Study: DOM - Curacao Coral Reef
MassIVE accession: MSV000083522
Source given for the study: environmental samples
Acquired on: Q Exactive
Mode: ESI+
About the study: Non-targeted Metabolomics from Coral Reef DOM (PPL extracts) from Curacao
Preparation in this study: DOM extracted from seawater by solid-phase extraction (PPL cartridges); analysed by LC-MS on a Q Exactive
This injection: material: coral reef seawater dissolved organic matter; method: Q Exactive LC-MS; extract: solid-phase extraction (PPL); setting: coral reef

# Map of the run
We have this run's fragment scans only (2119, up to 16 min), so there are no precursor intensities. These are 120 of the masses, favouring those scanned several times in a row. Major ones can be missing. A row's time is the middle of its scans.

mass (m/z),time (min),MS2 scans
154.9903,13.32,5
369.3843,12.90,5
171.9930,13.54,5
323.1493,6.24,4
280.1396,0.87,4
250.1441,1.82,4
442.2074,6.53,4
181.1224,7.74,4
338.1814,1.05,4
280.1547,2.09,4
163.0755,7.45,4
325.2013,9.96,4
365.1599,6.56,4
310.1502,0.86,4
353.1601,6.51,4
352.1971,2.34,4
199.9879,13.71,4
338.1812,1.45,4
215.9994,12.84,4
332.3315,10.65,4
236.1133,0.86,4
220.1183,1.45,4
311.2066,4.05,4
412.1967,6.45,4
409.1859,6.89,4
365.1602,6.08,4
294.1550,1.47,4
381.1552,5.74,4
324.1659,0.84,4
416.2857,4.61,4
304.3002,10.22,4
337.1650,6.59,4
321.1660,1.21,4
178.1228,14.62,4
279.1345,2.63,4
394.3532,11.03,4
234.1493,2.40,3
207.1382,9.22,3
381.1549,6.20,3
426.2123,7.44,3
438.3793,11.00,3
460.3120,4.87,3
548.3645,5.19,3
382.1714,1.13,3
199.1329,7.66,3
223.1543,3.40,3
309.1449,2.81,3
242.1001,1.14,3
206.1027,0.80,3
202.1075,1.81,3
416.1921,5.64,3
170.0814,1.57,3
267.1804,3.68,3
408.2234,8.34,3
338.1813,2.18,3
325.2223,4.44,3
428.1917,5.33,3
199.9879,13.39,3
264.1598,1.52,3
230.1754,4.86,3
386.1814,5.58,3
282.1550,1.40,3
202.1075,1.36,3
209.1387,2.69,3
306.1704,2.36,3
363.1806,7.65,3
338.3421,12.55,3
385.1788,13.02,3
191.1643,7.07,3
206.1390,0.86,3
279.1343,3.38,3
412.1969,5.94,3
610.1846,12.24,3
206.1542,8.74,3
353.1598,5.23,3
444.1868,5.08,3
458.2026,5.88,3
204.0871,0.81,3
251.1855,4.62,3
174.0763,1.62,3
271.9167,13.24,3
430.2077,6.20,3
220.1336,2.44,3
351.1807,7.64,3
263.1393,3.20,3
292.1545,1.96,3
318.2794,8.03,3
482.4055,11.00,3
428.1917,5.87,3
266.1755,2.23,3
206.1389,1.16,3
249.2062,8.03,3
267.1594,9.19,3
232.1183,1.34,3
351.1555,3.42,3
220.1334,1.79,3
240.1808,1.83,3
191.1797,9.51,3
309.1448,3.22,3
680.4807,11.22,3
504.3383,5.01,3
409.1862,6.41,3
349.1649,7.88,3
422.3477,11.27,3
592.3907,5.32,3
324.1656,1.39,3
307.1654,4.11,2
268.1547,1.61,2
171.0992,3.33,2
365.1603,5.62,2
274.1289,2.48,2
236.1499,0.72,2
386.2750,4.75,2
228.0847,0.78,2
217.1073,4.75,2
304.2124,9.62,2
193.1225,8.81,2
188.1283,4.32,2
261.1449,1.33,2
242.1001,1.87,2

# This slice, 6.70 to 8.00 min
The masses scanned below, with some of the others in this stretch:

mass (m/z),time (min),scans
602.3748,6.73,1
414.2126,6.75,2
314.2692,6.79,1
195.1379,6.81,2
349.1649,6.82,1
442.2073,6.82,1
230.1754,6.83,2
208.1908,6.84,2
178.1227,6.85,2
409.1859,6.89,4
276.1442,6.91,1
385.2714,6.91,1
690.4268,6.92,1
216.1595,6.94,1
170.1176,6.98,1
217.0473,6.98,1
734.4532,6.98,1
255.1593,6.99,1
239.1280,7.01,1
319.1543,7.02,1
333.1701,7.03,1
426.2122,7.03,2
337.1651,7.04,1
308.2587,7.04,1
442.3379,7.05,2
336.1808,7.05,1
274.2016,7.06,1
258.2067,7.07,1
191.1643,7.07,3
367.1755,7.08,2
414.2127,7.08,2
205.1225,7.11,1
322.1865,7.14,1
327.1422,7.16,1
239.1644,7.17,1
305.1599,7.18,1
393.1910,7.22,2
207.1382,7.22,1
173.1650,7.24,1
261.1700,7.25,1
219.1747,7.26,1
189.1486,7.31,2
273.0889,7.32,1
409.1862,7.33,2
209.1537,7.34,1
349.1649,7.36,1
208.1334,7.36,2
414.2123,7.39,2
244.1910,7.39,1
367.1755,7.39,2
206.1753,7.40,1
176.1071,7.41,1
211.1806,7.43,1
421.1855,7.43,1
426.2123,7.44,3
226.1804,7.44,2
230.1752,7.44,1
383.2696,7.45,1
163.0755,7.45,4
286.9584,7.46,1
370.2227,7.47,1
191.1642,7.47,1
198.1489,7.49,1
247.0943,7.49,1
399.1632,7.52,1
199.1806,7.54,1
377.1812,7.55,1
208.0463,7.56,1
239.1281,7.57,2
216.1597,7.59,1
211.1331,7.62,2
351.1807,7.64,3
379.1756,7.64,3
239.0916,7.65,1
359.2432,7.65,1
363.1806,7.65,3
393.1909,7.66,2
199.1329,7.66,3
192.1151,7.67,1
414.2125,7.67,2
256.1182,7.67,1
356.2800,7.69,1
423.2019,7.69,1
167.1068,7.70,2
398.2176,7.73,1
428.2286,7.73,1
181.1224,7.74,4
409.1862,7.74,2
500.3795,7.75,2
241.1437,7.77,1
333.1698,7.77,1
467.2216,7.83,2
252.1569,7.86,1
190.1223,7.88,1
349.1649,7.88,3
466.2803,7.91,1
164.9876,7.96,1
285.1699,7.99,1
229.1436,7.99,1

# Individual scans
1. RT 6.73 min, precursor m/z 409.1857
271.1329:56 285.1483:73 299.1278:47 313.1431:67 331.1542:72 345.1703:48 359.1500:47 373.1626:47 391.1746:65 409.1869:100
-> Ion C21H29O8+, likely [M+H]+ of C21H28O8; structure open.
Peaks: 271.1329 C17H19O3+ (C4H10O5 lost) | 285.1483 C18H21O3+ (C3H8O5 lost) | 299.1278 C18H19O4+ | 313.1431 C19H21O4+ | 331.1542 C19H23O5+ (C2H6O3 lost) | 345.1703 C20H25O5+ (CH2O2 + H2O lost) | 359.1500 C20H23O6+ | 391.1746 C21H27O7+ (H2O lost) | 409.1869 precursor

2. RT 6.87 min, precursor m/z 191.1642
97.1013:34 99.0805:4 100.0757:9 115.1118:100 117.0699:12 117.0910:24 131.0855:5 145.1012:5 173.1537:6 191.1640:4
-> Ion C10H23O3+, likely [M+H]+ of C10H22O3; structure open. Class: Organooxygen compounds.
Candidates for C10H22O3 [M+H]+, with the chance of each: 1-(1-butoxypropan-2-yloxy)propan-2-ol, CCCCOCC(C)OCC(C)O, p=0.22 | none of these, p=0.78
Peaks: 97.1013 C7H13+ | 115.1118 C7H15O+ (C3H8O2 lost) | 117.0910 C6H13O2+ (C4H10O lost) | 173.1537 C10H21O2+ (H2O lost) | 191.1640 precursor

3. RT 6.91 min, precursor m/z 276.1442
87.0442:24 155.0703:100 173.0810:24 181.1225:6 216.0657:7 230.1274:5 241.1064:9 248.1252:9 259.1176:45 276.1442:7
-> Ion formula C12H22NO6+; adduct and structure open.
Peaks: 87.0442 C4H7O2+ (C8H15NO4 lost) | 155.0703 C8H11O3+ (C4H11NO3 lost) | 173.0810 C8H13O4+ (C4H9NO2 lost) | 181.1225 C11H17O2+ (CH5NO4 lost) | 241.1064 C12H17O5+ (H2O + NH3 lost) | 259.1176 C12H19O6+ (NH3 lost) | 276.1442 precursor

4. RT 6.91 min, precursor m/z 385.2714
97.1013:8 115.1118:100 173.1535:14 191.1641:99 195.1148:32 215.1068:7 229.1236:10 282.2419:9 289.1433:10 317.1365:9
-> Best ion formula, uncertain: C23H38NaO3+.
Peaks: 97.1013 C7H13+ | 115.1118 C7H15O+ | 173.1535 C10H21O2+ | 191.1641 C10H23O3+ (C13H15Na lost)

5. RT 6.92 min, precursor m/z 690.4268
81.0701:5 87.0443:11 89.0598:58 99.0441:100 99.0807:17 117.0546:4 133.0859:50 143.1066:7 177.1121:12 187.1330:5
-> Ion C31H64NO15+, likely [M+NH4]+ of C31H60O15; structure open. Class: Organooxygen compounds.
Candidates for C31H60O15 [M+NH4]+, with the chance of each: C#CCOCCOCCOCCOCCOCCOCCOCCOCCOCCOCCOCCOCCOCCOCCO, p=0.19 | C=CC(=O)OCCOCCOCCOCCOCCOCCOCCOCCOCCOCCOCCOCCOCCOCC, p=0.06 | none of these, p=0.75
Peaks: 81.0701 C6H9+ | 87.0443 C4H7O2+ | 89.0598 C4H9O2+ | 99.0441 C5H7O2+ | 99.0807 C6H11O+ | 117.0546 C5H9O3+ | 133.0859 C6H13O3+ | 143.1066 C8H15O2+ | 177.1121 C8H17O4+ | 187.1330 C10H19O3+

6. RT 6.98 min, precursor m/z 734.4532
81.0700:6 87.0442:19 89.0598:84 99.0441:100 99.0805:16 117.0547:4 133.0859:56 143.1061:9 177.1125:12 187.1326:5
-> Ion C33H68NO16+, likely [M+NH4]+ of C33H64O16; structure open.
Peaks: 81.0700 C6H9+ | 87.0442 C4H7O2+ | 89.0598 C4H9O2+ | 99.0441 C5H7O2+ | 99.0805 C6H11O+ | 133.0859 C6H13O3+ | 143.1061 C8H15O2+ | 177.1125 C8H17O4+ | 187.1326 C10H19O3+

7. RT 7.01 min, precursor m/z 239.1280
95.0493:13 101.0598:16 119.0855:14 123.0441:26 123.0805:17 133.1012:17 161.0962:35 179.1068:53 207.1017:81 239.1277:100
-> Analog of Methyl jasmonate (CCC=CCC1C(=O)CCC1CC(=O)OC); mass difference +13.9793, +O -H2. Ion C13H19O4+, neutral C13H18O4. The scaffold is a hypothesis.
Peaks: 95.0493 C6H7O+ (C7H12O3 lost) | 119.0855 C9H11+ (C4H8O4 lost) | 123.0441 C7H7O2+ (C6H12O2 lost) | 123.0805 C8H11O+ (C5H8O3 lost) | 133.1012 C10H13+ (C3H6O4 lost) | 161.0962 C11H13O+ (C2H6O3 lost) | 179.1068 C11H15O2+ (C2H4O2 lost) | 207.1017 C12H15O3+ (CH4O lost) | 239.1277 precursor

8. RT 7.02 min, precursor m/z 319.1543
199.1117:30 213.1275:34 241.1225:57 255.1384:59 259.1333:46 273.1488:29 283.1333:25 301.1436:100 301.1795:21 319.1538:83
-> Ion formula C18H23O5+; adduct and structure open.
Peaks: 199.1117 C14H15O+ (C4H8O4 lost) | 213.1275 C15H17O+ (C3H6O4 lost) | 241.1225 C16H17O2+ (C2H6O3 lost) | 255.1384 C17H19O2+ (CH2O2 + H2O lost) | 259.1333 C16H19O3+ (C2H4O2 lost) | 273.1488 C17H21O3+ (CH2O2 lost) | 283.1333 C18H19O3+ (2 H2O lost) | 301.1436 C18H21O4+ (H2O lost) | 319.1538 precursor

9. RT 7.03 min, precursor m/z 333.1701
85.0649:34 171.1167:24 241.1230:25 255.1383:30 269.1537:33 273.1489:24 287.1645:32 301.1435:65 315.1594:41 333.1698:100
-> Ion formula C19H25O5+; adduct and structure open.
Peaks: 85.0649 C5H9O+ | 171.1167 C13H15+ (C6H10O5 lost) | 241.1230 C16H17O2+ (C3H8O3 lost) | 255.1383 C17H19O2+ (C2H6O3 lost) | 269.1537 C18H21O2+ (CH2O2 + H2O lost) | 273.1489 C17H21O3+ (C2H4O2 lost) | 287.1645 C18H23O3+ (CH2O2 lost) | 301.1435 C18H21O4+ (CH4O lost) | 315.1594 C19H23O4+ (H2O lost) | 333.1698 precursor

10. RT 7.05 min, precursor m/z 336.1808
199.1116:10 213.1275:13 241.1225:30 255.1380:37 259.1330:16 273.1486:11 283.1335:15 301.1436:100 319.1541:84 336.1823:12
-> Ion C18H26NO5+, likely [M+NH4]+ of C18H22O5; structure open.
Peaks: 199.1116 C14H15O+ (C4H11NO4 lost) | 213.1275 C15H17O+ (C3H9NO4 lost) | 241.1225 C16H17O2+ | 255.1380 C17H19O2+ | 259.1330 C16H19O3+ (C2H7NO2 lost) | 273.1486 C17H21O3+ (CH5NO2 lost) | 283.1335 C18H19O3+ (2 H2O + NH3 lost) | 301.1436 C18H21O4+ (H2O + NH3 lost) | 319.1541 C18H23O5+ (NH3 lost) | 336.1823 precursor

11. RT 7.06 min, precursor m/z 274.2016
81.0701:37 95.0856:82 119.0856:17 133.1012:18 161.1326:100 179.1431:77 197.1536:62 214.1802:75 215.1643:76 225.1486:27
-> Ion formula C14H28NO4+; adduct and structure open.
Peaks: 81.0701 C6H9+ (C8H19NO4 lost) | 95.0856 C7H11+ (C7H17NO4 lost) | 119.0856 C9H11+ | 133.1012 C10H13+ | 161.1326 C12H17+ | 179.1431 C12H19O+ | 197.1536 C12H21O2+ (C2H7NO2 lost) | 214.1802 C12H24NO2+ (C2H4O2 lost) | 215.1643 C12H23O3+ (C2H5NO lost) | 225.1486 C13H21O3+

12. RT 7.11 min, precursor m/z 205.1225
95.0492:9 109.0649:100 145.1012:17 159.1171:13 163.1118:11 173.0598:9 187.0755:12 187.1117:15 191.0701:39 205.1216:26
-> Ion formula C13H17O2+; adduct and structure open.
Peaks: 95.0492 C6H7O+ (C7H10O lost) | 109.0649 C7H9O+ (C6H8O lost) | 145.1012 C11H13+ (C2H4O2 lost) | 159.1171 C12H15+ (CH2O2 lost) | 163.1118 C11H15O+ (C2H2O lost) | 187.1117 C13H15O+ (H2O lost) | 205.1216 precursor

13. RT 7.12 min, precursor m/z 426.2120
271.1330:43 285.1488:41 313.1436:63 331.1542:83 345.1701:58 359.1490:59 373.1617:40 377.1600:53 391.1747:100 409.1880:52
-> Ion formula C21H32NO8+; adduct and structure open.
Peaks: 285.1488 C18H21O3+ | 313.1436 C19H21O4+ | 331.1542 C19H23O5+ | 345.1701 C20H25O5+ | 359.1490 C20H23O6+ | 377.1600 C20H25O7+ | 391.1747 C21H27O7+ (H2O + NH3 lost)

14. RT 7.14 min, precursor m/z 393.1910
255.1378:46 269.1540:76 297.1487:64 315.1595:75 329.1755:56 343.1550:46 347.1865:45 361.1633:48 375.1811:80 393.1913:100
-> Ion C21H29O7+, likely [M+H]+ of C21H28O7; structure open.
Peaks: 255.1378 C17H19O2+ (C4H10O5 lost) | 269.1540 C18H21O2+ (C3H8O5 lost) | 297.1487 C19H21O3+ | 315.1595 C19H23O4+ (C2H6O3 lost) | 329.1755 C20H25O4+ (CH2O2 + H2O lost) | 343.1550 C20H23O5+ | 347.1865 C20H27O5+ (CH2O2 lost) | 361.1633 C20H25O6+ (CH4O lost) | 375.1811 C21H27O6+ (H2O lost) | 393.1913 precursor

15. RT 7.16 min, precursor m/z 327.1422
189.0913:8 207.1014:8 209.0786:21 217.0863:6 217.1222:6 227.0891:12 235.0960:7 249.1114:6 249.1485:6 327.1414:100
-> Ion C14H24NaO7+, likely [M+Na]+ of C14H24O7; structure open. Another ion of the same compound would help confirm this.
Peaks: 189.0913 C12H13O2+ | 207.1014 C12H15O3+ | 209.0786 C9H14NaO4+ (C5H10O3 lost) | 217.0863 C13H13O3+ | 227.0891 C9H16NaO5+ (C5H8O2 lost) | 235.0960 C13H15O4+ | 249.1114 C14H17O4+ | 327.1414 precursor

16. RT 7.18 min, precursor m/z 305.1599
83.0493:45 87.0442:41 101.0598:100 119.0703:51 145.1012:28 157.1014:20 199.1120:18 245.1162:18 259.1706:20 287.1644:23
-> Elutes with scan 15, and together they fit one molecule, C14H24O7, as [M+Na]+ there and [M+H]+ here. So this ion is probably C14H25O7+.
Peaks: 83.0493 C5H7O+ | 87.0442 C4H7O2+ | 101.0598 C5H9O2+ | 119.0703 C5H11O3+ (C9H14O4 lost) | 145.1012 C11H13+ | 157.1014 C12H13+

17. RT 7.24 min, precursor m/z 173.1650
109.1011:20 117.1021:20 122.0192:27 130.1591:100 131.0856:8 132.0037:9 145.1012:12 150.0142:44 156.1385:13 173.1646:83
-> Ion C9H21N2O+, likely [M+H]+ of C9H20N2O; structure open. Class: Organic carbonic acids and derivatives.
Candidates for C9H20N2O [M+H]+, with the chance of each: 1,1-dibutylurea, CCCCN(CCCC)C(N)=O, p=0.37 | none of these, p=0.63
Peaks: 109.1011 C8H13+ | 117.1021 C5H13N2O+ (C4H8 lost) | 130.1591 C8H20N+ (HNCO lost) | 156.1385 C9H18NO+ (NH3 lost) | 173.1646 precursor

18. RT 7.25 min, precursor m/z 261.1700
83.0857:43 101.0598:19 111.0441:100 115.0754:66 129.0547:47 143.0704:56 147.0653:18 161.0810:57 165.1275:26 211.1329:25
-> Ion C13H25O5+, likely [M+H]+ of C13H24O5; structure open.
Candidates for C13H24O5 [M+H]+, with the chance of each: 6-O-(6-hydroxyhexyl) 1-O-methyl hexanedioate, COC(=O)CCCCC(=O)OCCCCCCO, p=0.10 | none of these, p=0.90
Peaks: 83.0857 C6H11+ (C7H14O5 lost) | 101.0598 C5H9O2+ (C8H16O3 lost) | 111.0441 C6H7O2+ | 115.0754 C6H11O2+ (C7H14O3 lost) | 129.0547 C6H9O3+ (C7H16O2 lost) | 143.0704 C7H11O3+ (C6H14O2 lost) | 147.0653 C6H11O4+ (C7H14O lost) | 161.0810 C7H13O4+ (C6H12O lost) | 165.1275 C11H17O+ | 211.1329 C12H19O3+

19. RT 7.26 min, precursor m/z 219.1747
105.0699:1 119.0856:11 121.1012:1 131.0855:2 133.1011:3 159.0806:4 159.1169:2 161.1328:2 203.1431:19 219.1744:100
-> Ion formula C15H23O+; adduct and structure open. Class: Benzene and substituted derivatives.
Peaks: 105.0699 C8H9+ (C7H14O lost) | 119.0856 C9H11+ (C6H12O lost) | 121.1012 C9H13+ (C6H10O lost) | 131.0855 C10H11+ (C5H12O lost) | 133.1011 C10H13+ (C5H10O lost) | 159.1169 C12H15+ (C3H8O lost) | 161.1328 C12H17+ (C3H6O lost) | 203.1431 C14H19O+ (CH4 lost) | 219.1744 precursor

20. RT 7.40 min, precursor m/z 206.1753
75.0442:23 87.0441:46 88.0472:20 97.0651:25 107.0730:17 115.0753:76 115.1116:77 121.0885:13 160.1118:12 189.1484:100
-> Ion C10H24NO3+, likely [M+NH4]+ of C10H20O3; structure open.
Peaks: 75.0442 C3H7O2+ (C7H17NO lost) | 87.0441 C4H7O2+ | 97.0651 C6H9O+ | 115.1116 C7H15O+ (C3H9NO2 lost) | 189.1484 C10H21O3+ (NH3 lost)

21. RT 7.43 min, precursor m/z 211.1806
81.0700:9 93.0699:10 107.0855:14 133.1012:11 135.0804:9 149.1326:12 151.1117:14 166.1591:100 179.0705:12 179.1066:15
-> Ion formula C12H23N2O+; adduct and structure open.
Peaks: 81.0700 C6H9+ (C6H14N2O lost) | 93.0699 C7H9+ (C5H14N2O lost) | 107.0855 C8H11+ (C4H12N2O lost) | 133.1012 C10H13+ | 149.1326 C11H17+ (CH6N2O lost) | 151.1117 C10H15O+ (C2H8N2 lost) | 166.1591 C11H20N+ (CH3NO lost)

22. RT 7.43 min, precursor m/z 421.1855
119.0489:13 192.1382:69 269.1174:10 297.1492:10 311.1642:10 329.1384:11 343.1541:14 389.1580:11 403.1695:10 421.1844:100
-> Best ion formula, uncertain: C22H29O8+.
Peaks: 119.0489 C8H7O+ | 269.1174 C17H17O3+ (C5H12O5 lost) | 297.1492 C19H21O3+ (C3H8O5 lost) | 311.1642 C20H23O3+ (C2H6O5 lost) | 329.1384 C19H21O5+ (C3H8O3 lost) | 343.1541 C20H23O5+ (C2H6O3 lost) | 421.1844 precursor

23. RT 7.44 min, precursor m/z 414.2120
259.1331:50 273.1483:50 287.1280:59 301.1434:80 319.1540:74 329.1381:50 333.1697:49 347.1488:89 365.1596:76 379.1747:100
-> Ion C20H32NO8+, likely [M+NH4]+ of C20H28O8; structure open.
Peaks: 273.1483 C17H21O3+ | 287.1280 C17H19O4+ | 301.1434 C18H21O4+ | 319.1540 C18H23O5+ | 329.1381 C19H21O5+ | 333.1697 C19H25O5+ | 347.1488 C19H23O6+ | 365.1596 C19H25O7+ | 379.1747 C20H27O7+ (H2O + NH3 lost)

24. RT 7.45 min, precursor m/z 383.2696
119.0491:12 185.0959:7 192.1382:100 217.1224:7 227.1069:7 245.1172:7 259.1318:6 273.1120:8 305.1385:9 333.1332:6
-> Ion formula C24H35N2O2+; adduct and structure open. A better scan would help confirm this.
Peaks: 119.0491 C8H7O+ | 185.0959 C13H13O+ (C11H22N2O lost) | 192.1382 C12H18NO+ (C12H17NO lost) | 217.1224 C14H17O2+ (C10H18N2 lost) | 227.1069 C15H15O2+ (C9H20N2 lost)

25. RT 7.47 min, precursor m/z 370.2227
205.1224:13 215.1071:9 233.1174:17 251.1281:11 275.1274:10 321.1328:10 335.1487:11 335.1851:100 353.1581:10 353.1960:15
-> Ion C19H32NO6+, likely [M+NH4]+ of C19H28O6; structure open.
Peaks: 205.1224 C13H17O2+ (C6H15NO4 lost) | 251.1281 C14H19O4+ (C5H13NO2 lost) | 275.1274 C16H19O4+ | 335.1851 C19H27O5+ (H2O + NH3 lost) | 353.1960 C19H29O6+ (NH3 lost)

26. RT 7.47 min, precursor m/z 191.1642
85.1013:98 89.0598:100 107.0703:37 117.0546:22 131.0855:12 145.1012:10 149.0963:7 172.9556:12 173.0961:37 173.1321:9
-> Ion C10H23O3+, likely [M+H]+ of C10H22O3; structure open. Class: Organooxygen compounds.
Candidates for C10H22O3 [M+H]+, with the chance of each: 2-[2-(Hexyloxy)ethoxy]ethanol, CCCCCCOCCOCCO, p=0.28 | 2-[2-(3-methylpentoxy)ethoxy]ethanol, CCC(C)CCOCCOCCO, p=0.04 | none of these, p=0.68
Peaks: 85.1013 C6H13+ (C4H10O3 lost) | 89.0598 C4H9O2+ (C6H14O lost) | 107.0703 C4H11O3+ (C6H12 lost)

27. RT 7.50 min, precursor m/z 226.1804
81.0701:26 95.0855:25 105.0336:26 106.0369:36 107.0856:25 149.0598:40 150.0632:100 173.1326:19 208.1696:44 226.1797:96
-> Ion formula C13H24NO2+; adduct and structure open. A better scan would help confirm this.
Peaks: 81.0701 C6H9+ (C7H15NO2 lost) | 95.0855 C7H11+ (C6H13NO2 lost) | 105.0336 C7H5O+ | 107.0856 C8H11+ (C5H13NO2 lost) | 173.1326 C13H17+ (2 H2O + NH3 lost) | 208.1696 C13H22NO+ (H2O lost) | 226.1797 precursor

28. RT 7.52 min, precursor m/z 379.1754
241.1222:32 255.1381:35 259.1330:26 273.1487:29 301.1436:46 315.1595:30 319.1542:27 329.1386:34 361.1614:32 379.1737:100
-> Ion C20H27O7+, likely [M+H]+ of C20H26O7; structure open.
Peaks: 241.1222 C16H17O2+ (C4H10O5 lost) | 255.1381 C17H19O2+ (C3H8O5 lost) | 259.1330 C16H19O3+ (C4H8O4 lost) | 273.1487 C17H21O3+ (C3H6O4 lost) | 301.1436 C18H21O4+ (C2H6O3 lost) | 315.1595 C19H23O4+ (CH2O2 + H2O lost) | 319.1542 C18H23O5+ (C2H4O2 lost) | 329.1386 C19H21O5+ | 379.1737 precursor

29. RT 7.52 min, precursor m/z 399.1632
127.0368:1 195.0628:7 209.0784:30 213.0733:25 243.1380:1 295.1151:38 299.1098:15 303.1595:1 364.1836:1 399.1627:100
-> Ion C17H28NaO9+, likely [M+Na]+ of C17H28O9; structure open. Class: Carboxylic acids and derivatives.
Candidates for C17H28O9 [M+Na]+, with the chance of each: COC(=O)CC(C)OC(=O)CC(C)OC(=O)CC(C)OC(=O)CC(C)O (in silico), p=0.20 | none of these, p=0.80
Peaks: 195.0628 C8H12NaO4+ | 209.0784 C9H14NaO4+ (C8H14O5 lost) | 213.0733 C8H14NaO5+ (C9H14O4 lost) | 295.1151 C13H20NaO6+ (C4H8O3 lost) | 299.1098 C12H20NaO7+ (C5H8O2 lost) | 399.1627 precursor

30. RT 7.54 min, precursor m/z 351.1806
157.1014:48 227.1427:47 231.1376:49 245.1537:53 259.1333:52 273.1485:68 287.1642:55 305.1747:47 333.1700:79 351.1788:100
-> Ion C19H27O6+, likely [M+H]+ of C19H26O6; structure open.
Peaks: 157.1014 C12H13+ (C7H14O6 lost) | 227.1427 C16H19O+ (C3H8O5 lost) | 231.1376 C15H19O2+ (C4H8O4 lost) | 245.1537 C16H21O2+ (C3H6O4 lost) | 259.1333 C16H19O3+ (C3H8O3 lost) | 273.1485 C17H21O3+ (C2H6O3 lost) | 287.1642 C18H23O3+ (CH2O2 + H2O lost) | 305.1747 C18H25O4+ (CH2O2 lost) | 333.1700 C19H25O5+ (H2O lost) | 351.1788 precursor

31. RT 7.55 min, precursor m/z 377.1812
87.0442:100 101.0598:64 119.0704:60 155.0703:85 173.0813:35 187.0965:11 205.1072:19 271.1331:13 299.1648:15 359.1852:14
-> Comes out with scan 29, and together they fit one molecule, C17H28O9, as [M+Na]+ there and [M+H]+ here. The ion is then C17H29O9+.
Peaks: 87.0442 C4H7O2+ | 101.0598 C5H9O2+ | 119.0704 C5H11O3+ | 155.0703 C8H11O3+ | 173.0813 C8H13O4+ | 187.0965 C9H15O4+ (C8H14O5 lost) | 205.1072 C9H17O5+ (C8H12O4 lost)

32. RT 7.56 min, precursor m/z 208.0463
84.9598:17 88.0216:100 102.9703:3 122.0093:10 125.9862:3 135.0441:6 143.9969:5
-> Ion C7H14NO2S2+, likely [M+H]+ of C7H13NO2S2; structure open.
Candidates for C7H13NO2S2 [M+H]+, with the chance of each: methyl 3-(dimethylcarbamothioylsulfanyl)propanoate, COC(=O)CCSC(=S)N(C)C, p=0.28 | CC(CC(=O)O)SC(=S)N(C)C (in silico), p=0.07 | none of these, p=0.65
Peaks: 88.0216 C3H6NS+ (C4H8O2S lost) | 122.0093 C3H8NS2+ (C4H6O2 lost)

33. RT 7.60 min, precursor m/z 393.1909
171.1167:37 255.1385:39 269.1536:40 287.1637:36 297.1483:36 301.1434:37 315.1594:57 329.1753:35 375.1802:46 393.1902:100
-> Ion C21H29O7+, likely [M+H]+ of C21H28O7; structure open.
Peaks: 171.1167 C13H15+ | 255.1385 C17H19O2+ (C4H10O5 lost) | 269.1536 C18H21O2+ (C3H8O5 lost) | 287.1637 C18H23O3+ (C3H6O4 lost) | 297.1483 C19H21O3+ | 301.1434 C18H21O4+ (C3H8O3 lost) | 315.1594 C19H23O4+ (C2H6O3 lost) | 329.1753 C20H25O4+ (CH2O2 + H2O lost) | 375.1802 C21H27O6+ (H2O lost) | 393.1902 precursor

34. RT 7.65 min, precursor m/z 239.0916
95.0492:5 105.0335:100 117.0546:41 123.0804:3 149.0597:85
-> Ion C12H15O5+, likely [M+H]+ of C12H14O5; structure open. Class: Benzene and substituted derivatives.
Peaks: 95.0492 C6H7O+ (C6H8O4 lost) | 105.0335 C7H5O+ (C5H10O4 lost) | 117.0546 C5H9O3+ (C7H6O2 lost) | 149.0597 C9H9O2+ (C3H6O3 lost)

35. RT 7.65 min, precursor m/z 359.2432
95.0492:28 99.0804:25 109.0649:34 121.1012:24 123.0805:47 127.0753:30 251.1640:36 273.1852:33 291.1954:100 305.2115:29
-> Ion C19H35O6+, likely [M+H]+ of C19H34O6; structure open. Class: Fatty Acyls.
Peaks: 95.0492 C6H7O+ | 99.0804 C6H11O+ | 109.0649 C7H9O+ | 121.1012 C9H13+ | 123.0805 C8H11O+ | 127.0753 C7H11O2+ | 273.1852 C18H25O2+ | 291.1954 C18H27O3+ | 305.2115 C19H29O3+ (3 H2O lost)

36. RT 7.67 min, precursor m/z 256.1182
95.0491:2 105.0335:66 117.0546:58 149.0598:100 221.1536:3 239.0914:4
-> Appears at about the same time as scan 34, and the two masses fit one molecule, C12H14O5, as [M+H]+ there and [M+NH4]+ here. That would make the ion C12H18NO5+.
Peaks: 105.0335 C7H5O+ (C5H13NO4 lost) | 117.0546 C5H9O3+ (C7H9NO2 lost) | 149.0598 C9H9O2+ (C3H9NO3 lost)

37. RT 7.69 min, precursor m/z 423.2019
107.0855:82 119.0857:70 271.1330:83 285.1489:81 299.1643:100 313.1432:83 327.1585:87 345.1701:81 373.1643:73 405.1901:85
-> Ion C22H31O8+, likely [M+H]+ of C22H30O8; structure open. Class: Prenol lipids.
Peaks: 107.0855 C8H11+ | 119.0857 C9H11+ | 271.1330 C17H19O3+ (C5H12O5 lost) | 285.1489 C18H21O3+ (C4H10O5 lost) | 299.1643 C19H23O3+ (C3H8O5 lost) | 313.1432 C19H21O4+ | 327.1585 C20H23O4+ | 345.1701 C20H25O5+ (C2H6O3 lost) | 373.1643 C21H25O6+ | 405.1901 C22H29O7+ (H2O lost)

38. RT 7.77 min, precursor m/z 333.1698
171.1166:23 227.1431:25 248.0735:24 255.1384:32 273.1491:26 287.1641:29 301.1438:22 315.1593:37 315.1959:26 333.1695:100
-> Ion formula C19H25O5+; adduct and structure open.
Peaks: 171.1166 C13H15+ (C6H10O5 lost) | 227.1431 C16H19O+ (C3H6O4 lost) | 255.1384 C17H19O2+ (C2H6O3 lost) | 273.1491 C17H21O3+ (C2H4O2 lost) | 287.1641 C18H23O3+ (CH2O2 lost) | 301.1438 C18H21O4+ (CH4O lost) | 315.1593 C19H23O4+ (H2O lost) | 333.1695 precursor

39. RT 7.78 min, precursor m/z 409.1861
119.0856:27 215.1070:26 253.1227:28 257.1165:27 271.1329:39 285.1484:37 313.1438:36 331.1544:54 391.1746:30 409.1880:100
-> Ion formula C21H29O8+; adduct and structure open.
Peaks: 119.0856 C9H11+ | 215.1070 C14H15O2+ (C7H14O6 lost) | 257.1165 C16H17O3+ (C5H12O5 lost) | 271.1329 C17H19O3+ (C4H10O5 lost) | 285.1484 C18H21O3+ (C3H8O5 lost) | 313.1438 C19H21O4+ | 331.1544 C19H23O5+ (C2H6O3 lost) | 391.1746 C21H27O7+ (H2O lost) | 409.1880 precursor

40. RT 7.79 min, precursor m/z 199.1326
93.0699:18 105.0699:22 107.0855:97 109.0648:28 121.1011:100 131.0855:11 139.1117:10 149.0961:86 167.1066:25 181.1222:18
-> Ion C11H19O3+, likely [M+H]+ of C11H18O3; structure open.
Peaks: 93.0699 C7H9+ (C4H10O3 lost) | 105.0699 C8H9+ | 107.0855 C8H11+ (C3H8O3 lost) | 109.0648 C7H9O+ (C4H10O2 lost) | 121.1011 C9H13+ (C2H6O3 lost) | 131.0855 C10H11+ | 139.1117 C9H15O+ (C2H4O2 lost) | 149.0961 C10H13O+ | 167.1066 C10H15O2+ (CH4O lost) | 181.1222 C11H17O2+ (H2O lost)

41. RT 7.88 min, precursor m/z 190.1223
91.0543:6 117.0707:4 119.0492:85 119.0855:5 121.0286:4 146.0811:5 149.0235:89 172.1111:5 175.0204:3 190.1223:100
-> By mass alone: 119.0855 C9H11+, 91.0543 C7H7+.

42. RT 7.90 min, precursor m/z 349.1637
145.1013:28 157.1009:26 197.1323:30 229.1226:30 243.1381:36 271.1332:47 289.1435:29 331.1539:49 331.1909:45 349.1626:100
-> Ion formula C19H25O6+; adduct and structure open.
Peaks: 145.1013 C11H13+ | 157.1009 C12H13+ (C7H12O6 lost) | 197.1323 C15H17+ (C4H8O6 lost) | 229.1226 C15H17O2+ (C4H8O4 lost) | 243.1381 C16H19O2+ (C3H6O4 lost) | 271.1332 C17H19O3+ (C2H6O3 lost) | 289.1435 C17H21O4+ (C2H4O2 lost) | 331.1539 C19H23O5+ (H2O lost) | 349.1626 precursor

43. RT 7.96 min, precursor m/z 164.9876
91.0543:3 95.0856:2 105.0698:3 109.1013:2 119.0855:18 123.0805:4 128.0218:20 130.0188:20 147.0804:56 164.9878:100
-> No annotation.

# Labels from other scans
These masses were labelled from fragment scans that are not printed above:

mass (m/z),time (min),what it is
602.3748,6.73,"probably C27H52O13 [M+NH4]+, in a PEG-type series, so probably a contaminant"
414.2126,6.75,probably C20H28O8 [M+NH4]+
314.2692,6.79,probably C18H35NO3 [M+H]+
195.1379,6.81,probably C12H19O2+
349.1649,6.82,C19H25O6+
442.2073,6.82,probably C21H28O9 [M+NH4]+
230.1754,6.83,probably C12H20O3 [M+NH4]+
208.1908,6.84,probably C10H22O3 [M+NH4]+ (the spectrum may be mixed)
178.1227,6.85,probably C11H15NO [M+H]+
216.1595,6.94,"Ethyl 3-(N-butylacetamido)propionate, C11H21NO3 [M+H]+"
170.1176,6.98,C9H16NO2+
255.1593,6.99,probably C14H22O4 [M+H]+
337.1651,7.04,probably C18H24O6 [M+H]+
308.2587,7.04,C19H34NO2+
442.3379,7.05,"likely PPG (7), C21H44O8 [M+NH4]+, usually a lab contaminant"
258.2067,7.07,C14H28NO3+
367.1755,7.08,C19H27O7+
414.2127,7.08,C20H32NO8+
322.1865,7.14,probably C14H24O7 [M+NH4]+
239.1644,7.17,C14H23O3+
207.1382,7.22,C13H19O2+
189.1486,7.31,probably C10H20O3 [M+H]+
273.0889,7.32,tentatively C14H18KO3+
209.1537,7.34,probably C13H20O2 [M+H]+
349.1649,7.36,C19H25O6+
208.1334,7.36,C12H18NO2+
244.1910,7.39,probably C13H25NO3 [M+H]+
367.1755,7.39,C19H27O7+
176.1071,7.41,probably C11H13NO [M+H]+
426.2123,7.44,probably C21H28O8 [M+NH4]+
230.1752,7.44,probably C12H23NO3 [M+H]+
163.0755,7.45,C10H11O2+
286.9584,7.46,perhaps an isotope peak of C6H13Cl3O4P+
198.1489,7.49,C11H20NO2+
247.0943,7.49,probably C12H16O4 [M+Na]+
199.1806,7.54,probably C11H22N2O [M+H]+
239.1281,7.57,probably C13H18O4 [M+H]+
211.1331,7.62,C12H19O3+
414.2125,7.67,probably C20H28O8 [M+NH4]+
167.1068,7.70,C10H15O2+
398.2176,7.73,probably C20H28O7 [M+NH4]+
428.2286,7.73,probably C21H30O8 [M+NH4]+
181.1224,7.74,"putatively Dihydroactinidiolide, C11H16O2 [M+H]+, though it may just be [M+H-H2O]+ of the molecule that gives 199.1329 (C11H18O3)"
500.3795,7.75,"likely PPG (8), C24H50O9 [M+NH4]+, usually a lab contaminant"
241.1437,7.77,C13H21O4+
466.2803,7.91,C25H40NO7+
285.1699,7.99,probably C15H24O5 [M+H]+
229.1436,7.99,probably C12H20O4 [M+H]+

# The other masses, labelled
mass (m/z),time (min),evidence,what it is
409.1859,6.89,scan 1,probably C21H28O8 [M+H]+
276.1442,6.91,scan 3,C12H22NO6+
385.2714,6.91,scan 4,tentatively C23H38NaO3+
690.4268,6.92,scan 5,"probably C31H60O15 [M+NH4]+, in a PEG-type series, so probably a contaminant"
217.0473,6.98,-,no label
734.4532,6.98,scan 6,"probably C33H64O16 [M+NH4]+, in a PEG-type series, so probably a contaminant"
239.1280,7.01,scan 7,C13H19O4+
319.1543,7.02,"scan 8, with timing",probably [M+H]+ of the molecule that gives 336.1808 (C18H22O5)
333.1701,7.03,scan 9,C19H25O5+
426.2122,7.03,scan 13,C21H32NO8+
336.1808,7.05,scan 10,probably C18H22O5 [M+NH4]+
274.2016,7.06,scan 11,C14H28NO4+
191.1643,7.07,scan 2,probably C10H22O3 [M+H]+
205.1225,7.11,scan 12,C13H17O2+
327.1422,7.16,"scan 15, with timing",probably [M+Na]+ of the molecule that gives 305.1599 (C14H24O7)
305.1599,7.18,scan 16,probably C14H24O7 [M+H]+
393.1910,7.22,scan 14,probably C21H28O7 [M+H]+
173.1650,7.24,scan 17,probably C9H20N2O [M+H]+
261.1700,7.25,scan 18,probably C13H24O5 [M+H]+
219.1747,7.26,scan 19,C15H23O+
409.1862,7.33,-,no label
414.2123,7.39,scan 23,probably C20H28O8 [M+NH4]+
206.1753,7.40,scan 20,probably C10H20O3 [M+NH4]+
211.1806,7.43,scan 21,C12H23N2O+
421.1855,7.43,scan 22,tentatively C22H29O8+
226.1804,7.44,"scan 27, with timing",probably [M+H-H2O]+ of the molecule that gives 244.1910 (C13H25NO3)
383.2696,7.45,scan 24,probably C24H35N2O2+
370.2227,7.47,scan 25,probably C19H28O6 [M+NH4]+
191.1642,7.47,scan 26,probably C10H22O3 [M+H]+
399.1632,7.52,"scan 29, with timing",probably [M+Na]+ of the molecule that gives 377.1812 (C17H28O9)
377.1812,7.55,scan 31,probably C17H28O9 [M+H]+
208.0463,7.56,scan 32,probably C7H13NO2S2 [M+H]+
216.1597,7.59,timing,probably [M+NH4]+ of the molecule that gives 199.1329 (C11H18O3)
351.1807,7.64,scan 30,probably C19H26O6 [M+H]+
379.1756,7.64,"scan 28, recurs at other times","probably C20H26O7 [M+H]+ (perhaps background, or a peak's tail)"
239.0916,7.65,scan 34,probably C12H14O5 [M+H]+
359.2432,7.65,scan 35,probably C19H34O6 [M+H]+
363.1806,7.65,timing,probably [M+H-H2O]+ of the molecule that gives 398.2176 (C20H28O7)
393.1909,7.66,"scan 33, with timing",probably [M+H-H2O]+ of the molecule that gives 428.2286 (C21H30O8)
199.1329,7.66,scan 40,probably C11H18O3 [M+H]+
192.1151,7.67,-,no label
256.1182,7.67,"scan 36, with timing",probably [M+NH4]+ of the molecule that gives 239.0916 (C12H14O5)
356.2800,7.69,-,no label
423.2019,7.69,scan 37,probably C22H30O8 [M+H]+
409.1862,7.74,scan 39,C21H29O8+
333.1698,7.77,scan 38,C19H25O5+
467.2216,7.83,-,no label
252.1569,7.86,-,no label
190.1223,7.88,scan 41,no label
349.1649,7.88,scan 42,C19H25O6+
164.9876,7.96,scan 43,no label

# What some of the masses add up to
- At 7.05 min, 2 masses probably come from one molecule, C18H22O5: 336.1808 [M+NH4]+ and 319.1543 [M+H]+.
- At 7.18 min, 2 masses probably come from one molecule, C14H24O7: 305.1599 [M+H]+ and 327.1422 [M+Na]+.
- At 7.39 min, 2 masses probably come from one molecule, C13H25NO3: 244.1910 [M+H]+ and 226.1804 [M+H-H2O]+.
- At 7.55 min, 2 masses probably come from one molecule, C17H28O9: 377.1812 [M+H]+ and 399.1632 [M+Na]+.
- At 7.65 min, 2 masses probably come from one molecule, C12H14O5: 239.0916 [M+H]+ and 256.1182 [M+NH4]+.
- At 7.66 min, 2 masses probably come from one molecule, C11H18O3: 199.1329 [M+H]+ and 216.1597 [M+NH4]+.
- At 7.73 min, 2 masses probably come from one molecule, C20H28O7: 398.2176 [M+NH4]+ and 363.1806 [M+H-H2O]+.
- At 7.73 min, 2 masses probably come from one molecule, C21H30O8: 428.2286 [M+NH4]+ and 393.1909 [M+H-H2O]+.